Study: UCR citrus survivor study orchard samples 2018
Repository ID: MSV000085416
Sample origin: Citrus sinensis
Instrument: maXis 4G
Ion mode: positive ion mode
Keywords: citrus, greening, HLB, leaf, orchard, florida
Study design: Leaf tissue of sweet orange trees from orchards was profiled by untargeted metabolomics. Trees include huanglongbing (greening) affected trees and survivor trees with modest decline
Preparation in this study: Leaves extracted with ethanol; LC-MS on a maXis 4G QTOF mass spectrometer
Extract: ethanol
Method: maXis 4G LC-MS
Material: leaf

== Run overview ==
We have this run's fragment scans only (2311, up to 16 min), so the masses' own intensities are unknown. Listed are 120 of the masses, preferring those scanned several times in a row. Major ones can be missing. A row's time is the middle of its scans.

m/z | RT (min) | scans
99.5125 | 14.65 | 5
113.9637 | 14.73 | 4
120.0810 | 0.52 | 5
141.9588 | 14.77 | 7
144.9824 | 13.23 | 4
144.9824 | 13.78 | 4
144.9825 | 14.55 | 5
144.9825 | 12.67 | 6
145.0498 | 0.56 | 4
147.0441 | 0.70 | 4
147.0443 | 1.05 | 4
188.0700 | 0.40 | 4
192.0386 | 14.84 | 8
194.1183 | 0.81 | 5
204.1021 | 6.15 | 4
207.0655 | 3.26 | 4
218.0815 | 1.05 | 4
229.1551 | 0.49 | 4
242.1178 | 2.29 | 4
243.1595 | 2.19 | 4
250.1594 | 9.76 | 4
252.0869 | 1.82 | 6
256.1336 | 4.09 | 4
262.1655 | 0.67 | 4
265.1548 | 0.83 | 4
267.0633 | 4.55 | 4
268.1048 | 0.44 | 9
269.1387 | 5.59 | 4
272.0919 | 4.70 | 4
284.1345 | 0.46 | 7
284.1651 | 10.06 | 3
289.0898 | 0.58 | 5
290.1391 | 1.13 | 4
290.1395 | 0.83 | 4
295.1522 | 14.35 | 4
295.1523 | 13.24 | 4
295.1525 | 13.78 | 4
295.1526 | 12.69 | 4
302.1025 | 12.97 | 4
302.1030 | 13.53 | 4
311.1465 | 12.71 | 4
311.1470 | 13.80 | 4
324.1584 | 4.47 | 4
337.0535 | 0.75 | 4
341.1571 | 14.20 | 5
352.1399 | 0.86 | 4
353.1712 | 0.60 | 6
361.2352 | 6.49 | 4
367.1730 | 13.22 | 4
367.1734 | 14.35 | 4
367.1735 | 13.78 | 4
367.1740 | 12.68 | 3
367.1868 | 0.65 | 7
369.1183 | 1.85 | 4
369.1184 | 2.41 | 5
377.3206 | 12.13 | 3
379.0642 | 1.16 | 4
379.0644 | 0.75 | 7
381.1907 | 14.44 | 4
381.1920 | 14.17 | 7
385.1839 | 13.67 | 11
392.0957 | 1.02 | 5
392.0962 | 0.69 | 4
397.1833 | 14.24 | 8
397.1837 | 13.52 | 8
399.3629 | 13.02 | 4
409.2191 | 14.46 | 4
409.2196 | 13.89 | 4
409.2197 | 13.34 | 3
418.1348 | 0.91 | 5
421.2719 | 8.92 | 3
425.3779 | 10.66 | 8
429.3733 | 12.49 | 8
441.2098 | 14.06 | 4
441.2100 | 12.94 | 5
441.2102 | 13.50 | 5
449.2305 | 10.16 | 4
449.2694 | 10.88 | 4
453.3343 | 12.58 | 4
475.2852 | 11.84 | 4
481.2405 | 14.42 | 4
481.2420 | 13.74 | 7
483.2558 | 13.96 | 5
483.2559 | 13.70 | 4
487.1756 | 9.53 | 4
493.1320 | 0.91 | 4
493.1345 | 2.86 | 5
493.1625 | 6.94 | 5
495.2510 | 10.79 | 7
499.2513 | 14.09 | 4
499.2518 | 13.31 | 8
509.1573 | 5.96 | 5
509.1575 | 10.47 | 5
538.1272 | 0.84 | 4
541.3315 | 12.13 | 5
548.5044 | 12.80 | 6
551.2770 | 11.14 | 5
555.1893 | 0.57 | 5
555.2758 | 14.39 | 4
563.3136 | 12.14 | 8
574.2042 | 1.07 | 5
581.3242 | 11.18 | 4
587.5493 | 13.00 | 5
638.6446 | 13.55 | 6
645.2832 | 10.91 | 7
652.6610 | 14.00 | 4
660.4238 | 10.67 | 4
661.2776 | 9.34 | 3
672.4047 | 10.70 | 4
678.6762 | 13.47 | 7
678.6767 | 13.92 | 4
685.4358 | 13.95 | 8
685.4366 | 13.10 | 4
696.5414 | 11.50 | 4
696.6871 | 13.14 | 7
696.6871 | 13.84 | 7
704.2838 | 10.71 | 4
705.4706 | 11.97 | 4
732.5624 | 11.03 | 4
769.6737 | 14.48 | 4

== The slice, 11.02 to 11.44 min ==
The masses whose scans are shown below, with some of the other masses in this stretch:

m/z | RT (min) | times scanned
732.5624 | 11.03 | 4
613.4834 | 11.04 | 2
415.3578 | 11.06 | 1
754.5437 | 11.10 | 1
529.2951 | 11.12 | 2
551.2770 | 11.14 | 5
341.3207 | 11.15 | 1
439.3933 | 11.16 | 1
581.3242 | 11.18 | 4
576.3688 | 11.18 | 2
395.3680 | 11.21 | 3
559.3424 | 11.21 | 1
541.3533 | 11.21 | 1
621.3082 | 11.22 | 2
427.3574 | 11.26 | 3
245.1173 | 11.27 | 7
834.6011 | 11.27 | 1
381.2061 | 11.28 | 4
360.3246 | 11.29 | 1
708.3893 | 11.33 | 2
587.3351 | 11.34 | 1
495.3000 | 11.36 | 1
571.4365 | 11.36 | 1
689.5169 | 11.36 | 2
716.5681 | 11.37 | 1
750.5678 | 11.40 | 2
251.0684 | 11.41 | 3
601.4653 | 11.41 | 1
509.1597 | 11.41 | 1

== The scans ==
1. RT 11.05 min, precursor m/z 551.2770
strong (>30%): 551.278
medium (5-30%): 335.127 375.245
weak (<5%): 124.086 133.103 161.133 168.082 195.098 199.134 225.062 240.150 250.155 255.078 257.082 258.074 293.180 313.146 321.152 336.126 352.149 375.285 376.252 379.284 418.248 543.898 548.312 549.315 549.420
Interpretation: Mass differences fit C6H8O6 to 375.245. By mass alone: 161.133 C12H17+.

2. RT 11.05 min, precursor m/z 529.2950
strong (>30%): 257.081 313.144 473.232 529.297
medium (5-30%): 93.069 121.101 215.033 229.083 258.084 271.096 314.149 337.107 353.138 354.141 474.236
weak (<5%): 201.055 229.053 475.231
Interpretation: Mass differences fit C4H8 to 473.232. Candidate ion formulas, none certain: C26H45N2O7S+, score 0.54. Under C26H45N2O7S+: assigned ions: 473.232 C22H37N2O7S+, 353.138 C13H25N2O7S+, 337.107 C12H21N2O7S+, 313.144 C11H25N2O6S+, 229.083 C9H13N2O5+, 229.053 C10H13O4S+, 201.055 C12H9O3+, 121.101 C9H13+.

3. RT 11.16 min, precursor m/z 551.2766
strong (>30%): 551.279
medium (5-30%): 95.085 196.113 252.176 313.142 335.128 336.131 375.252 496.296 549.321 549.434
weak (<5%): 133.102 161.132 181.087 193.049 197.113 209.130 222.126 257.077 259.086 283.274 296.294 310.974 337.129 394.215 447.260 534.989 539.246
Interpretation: By mass alone: 161.132 C12H17+, 133.102 C10H13+.

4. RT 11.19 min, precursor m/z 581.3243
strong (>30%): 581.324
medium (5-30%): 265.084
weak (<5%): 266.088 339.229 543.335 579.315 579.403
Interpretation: Tentative composition C36H46NaO5+.
Fragment ions: 265.084 C15H14NaO3+; 339.229 C21H32NaO2+; 581.324 C36H46NaO5+ precursor

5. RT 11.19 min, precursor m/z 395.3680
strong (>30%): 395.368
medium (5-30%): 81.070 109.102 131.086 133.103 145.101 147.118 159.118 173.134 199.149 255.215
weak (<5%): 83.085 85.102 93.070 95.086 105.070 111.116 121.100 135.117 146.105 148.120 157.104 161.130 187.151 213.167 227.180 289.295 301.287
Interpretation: Ion formula C29H47+; adduct and structure open. This scan alone may not settle the call.

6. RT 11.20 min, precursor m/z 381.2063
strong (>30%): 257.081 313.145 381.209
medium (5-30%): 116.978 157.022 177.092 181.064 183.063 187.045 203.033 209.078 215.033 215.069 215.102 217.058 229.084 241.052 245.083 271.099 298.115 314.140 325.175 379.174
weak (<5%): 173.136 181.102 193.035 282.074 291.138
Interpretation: Tentative composition C24H29O4+.

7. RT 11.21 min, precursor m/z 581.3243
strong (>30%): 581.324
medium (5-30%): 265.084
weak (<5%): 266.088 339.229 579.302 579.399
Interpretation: Tentative composition C36H46NaO5+.
Fragment ions: 265.084 C15H14NaO3+; 339.229 C21H32NaO2+; 581.324 C36H46NaO5+ precursor

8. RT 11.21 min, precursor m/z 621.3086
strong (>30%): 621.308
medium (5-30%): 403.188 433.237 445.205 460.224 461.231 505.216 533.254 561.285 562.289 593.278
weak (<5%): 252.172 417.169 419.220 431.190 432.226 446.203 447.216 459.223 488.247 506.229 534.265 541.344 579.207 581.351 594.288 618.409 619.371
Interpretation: Tentative composition C37H41N4O5+. Likely class: Tetrapyrroles and derivatives.
Fragment ions: 403.188 C24H25N3O3+•; 419.220 C25H29N3O3+•; 433.237 C28H33O4+; 445.205 C31H27NO2+•; 446.203 C35H26+•; 447.216 C28H31O5+; 460.224 C27H30N3O4+; 505.216 C35H27N3O+•; 533.254 C33H33N4O3+; 534.265 C35H36NO4+; 593.278 C35H37N4O5+; 621.308 C37H41N4O5+ precursor
Ranked candidates for C37H40N4O5 [M+H]+: C=Cc1c(C)c2cc3nc(c4c5[nH]c(cc6nc(cc1[nH]2)C(C)=C6CC)c(C)c5C(=C)C4(O)C(=O)OC)C(CCC(=O)OCC)C3 (0.29); other (0.71)

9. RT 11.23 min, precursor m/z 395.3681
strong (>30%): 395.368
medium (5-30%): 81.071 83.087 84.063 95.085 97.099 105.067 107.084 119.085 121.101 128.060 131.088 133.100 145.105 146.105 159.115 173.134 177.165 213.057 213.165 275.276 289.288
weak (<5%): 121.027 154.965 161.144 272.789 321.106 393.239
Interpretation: Tentative composition C29H47+.

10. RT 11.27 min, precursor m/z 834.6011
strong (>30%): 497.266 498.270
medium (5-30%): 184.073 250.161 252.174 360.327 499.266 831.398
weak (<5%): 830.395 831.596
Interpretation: Tentative composition C48H85NO8P+.
Fragment ions: 184.073 C5H15NO4P+; 252.174 C18H22N+; 360.327 C24H42NO+; 497.266 C26H42O7P+

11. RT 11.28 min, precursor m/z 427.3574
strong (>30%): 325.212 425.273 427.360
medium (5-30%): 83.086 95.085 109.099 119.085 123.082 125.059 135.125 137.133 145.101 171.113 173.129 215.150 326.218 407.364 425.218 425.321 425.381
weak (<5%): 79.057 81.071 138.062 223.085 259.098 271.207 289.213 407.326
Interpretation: Tentative composition C29H47O2+.

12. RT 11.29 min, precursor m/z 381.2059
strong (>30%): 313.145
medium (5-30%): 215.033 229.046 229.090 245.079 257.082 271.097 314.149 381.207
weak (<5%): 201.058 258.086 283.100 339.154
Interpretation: Tentative composition C24H29O4+. This scan alone may not settle the call.
Fragment ions: 257.082 C15H13O4+; 271.097 C16H15O4+; 313.145 C19H21O4+; 381.207 C24H29O4+ precursor

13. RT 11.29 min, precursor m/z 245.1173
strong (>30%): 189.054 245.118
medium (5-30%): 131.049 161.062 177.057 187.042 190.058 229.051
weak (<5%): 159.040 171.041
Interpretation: Tentatively Osthole, COc1ccc2ccc(=O)oc2c1CC=C(C)C (C15H16O3, [M+H]+). Likely class: Coumarins and derivatives.
Fragment ions: 131.049 C9H7O+; 189.054 C11H9O3+; 245.118 C15H17O3+ precursor
Ranked candidates for C15H16O3 [M+H]+: Osthole, COc1ccc2ccc(=O)oc2c1CC=C(C)C (0.57); 7-methoxy-8-pent-2-enylchromen-2-one, CCC=CCc1c(OC)ccc2ccc(=O)oc12 (0.05); 7-methoxy-8-(3-methylbut-3-enyl)chromen-2-one, C=C(C)CCc1c(OC)ccc2ccc(=O)oc12 (0.05); other (0.33)

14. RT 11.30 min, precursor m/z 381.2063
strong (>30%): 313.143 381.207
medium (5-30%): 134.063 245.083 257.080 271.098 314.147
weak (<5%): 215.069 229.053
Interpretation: Tentative composition C24H29O4+. This scan alone may not settle the call.
Fragment ions: 313.143 C19H21O4+; 381.207 C24H29O4+ precursor

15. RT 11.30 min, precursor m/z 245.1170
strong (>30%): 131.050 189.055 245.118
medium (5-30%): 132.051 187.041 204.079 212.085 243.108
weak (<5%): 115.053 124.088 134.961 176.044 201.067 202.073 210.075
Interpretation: Tentatively Osthole, COc1ccc2ccc(=O)oc2c1CC=C(C)C (C15H16O3, [M+H]+). Likely class: Coumarins and derivatives.
Fragment ions: 131.050 C9H7O+; 189.055 C11H9O3+; 245.118 C15H17O3+ precursor
Ranked candidates for C15H16O3 [M+H]+: Osthole, COc1ccc2ccc(=O)oc2c1CC=C(C)C (0.61); 7-methoxy-8-pent-2-enylchromen-2-one, CCC=CCc1c(OC)ccc2ccc(=O)oc12 (0.05); other (0.34)

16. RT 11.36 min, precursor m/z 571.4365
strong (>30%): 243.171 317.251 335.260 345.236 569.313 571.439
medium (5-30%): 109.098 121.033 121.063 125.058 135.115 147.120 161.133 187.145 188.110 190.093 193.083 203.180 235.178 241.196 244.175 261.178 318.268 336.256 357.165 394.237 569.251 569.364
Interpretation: Ion formula C36H59O5+; adduct and structure open. This scan alone may not settle the call. Much of the strong signal is not assigned to this ion.

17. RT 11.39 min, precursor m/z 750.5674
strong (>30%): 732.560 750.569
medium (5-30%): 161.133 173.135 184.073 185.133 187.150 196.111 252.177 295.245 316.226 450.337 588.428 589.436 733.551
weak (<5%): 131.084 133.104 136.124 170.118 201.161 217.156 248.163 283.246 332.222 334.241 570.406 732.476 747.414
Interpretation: By mass alone: 170.118 C9H16NO2+, 161.133 C12H17+.

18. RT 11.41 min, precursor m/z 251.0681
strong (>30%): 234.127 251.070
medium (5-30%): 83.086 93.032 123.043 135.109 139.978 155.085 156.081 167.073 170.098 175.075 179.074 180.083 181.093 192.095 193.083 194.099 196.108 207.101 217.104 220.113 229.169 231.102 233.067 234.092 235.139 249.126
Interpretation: By mass alone: 83.086 C6H11+.

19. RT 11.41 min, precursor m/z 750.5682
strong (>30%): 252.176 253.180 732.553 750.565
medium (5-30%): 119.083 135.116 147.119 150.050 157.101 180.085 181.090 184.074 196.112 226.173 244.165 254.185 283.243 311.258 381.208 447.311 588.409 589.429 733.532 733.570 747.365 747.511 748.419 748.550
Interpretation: Tentative composition C47H76NO6+.

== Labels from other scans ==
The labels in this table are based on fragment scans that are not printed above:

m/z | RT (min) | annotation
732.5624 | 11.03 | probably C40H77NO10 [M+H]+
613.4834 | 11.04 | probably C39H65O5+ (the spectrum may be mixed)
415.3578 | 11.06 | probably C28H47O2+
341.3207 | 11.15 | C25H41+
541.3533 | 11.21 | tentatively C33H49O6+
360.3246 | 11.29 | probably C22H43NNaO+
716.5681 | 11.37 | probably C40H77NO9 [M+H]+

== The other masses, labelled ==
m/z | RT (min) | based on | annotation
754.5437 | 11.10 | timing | probably [M+Na]+ of the molecule that gives 732.5624 (C40H77NO10)
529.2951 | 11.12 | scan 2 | unlabelled
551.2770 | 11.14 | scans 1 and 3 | unlabelled
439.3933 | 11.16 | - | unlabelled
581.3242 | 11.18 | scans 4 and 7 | tentatively C36H46NaO5+
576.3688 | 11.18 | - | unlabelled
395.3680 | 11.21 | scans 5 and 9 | probably C29H47+
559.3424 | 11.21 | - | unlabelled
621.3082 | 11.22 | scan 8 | tentatively C37H41N4O5+
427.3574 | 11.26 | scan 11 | tentatively C29H47O2+
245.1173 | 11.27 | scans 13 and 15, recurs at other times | tentatively Osthole, C15H16O3 [M+H]+ (perhaps background, or a peak's tail)
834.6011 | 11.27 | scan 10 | tentatively C48H85NO8P+
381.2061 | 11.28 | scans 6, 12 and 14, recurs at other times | tentatively C24H29O4+ (perhaps background, or a peak's tail)
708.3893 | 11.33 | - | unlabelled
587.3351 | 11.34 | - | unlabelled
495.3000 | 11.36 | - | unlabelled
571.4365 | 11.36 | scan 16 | probably C36H59O5+ (the spectrum may be mixed)
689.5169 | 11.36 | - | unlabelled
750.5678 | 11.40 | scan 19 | tentatively C47H76NO6+
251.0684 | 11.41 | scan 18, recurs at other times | unlabelled (perhaps background, or a peak's tail)
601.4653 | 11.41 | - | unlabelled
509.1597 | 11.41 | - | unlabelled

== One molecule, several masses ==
- At 11.03 min, 2 masses probably come from one molecule, C40H77NO10: 732.5624 [M+H]+ and 754.5437 [M+Na]+.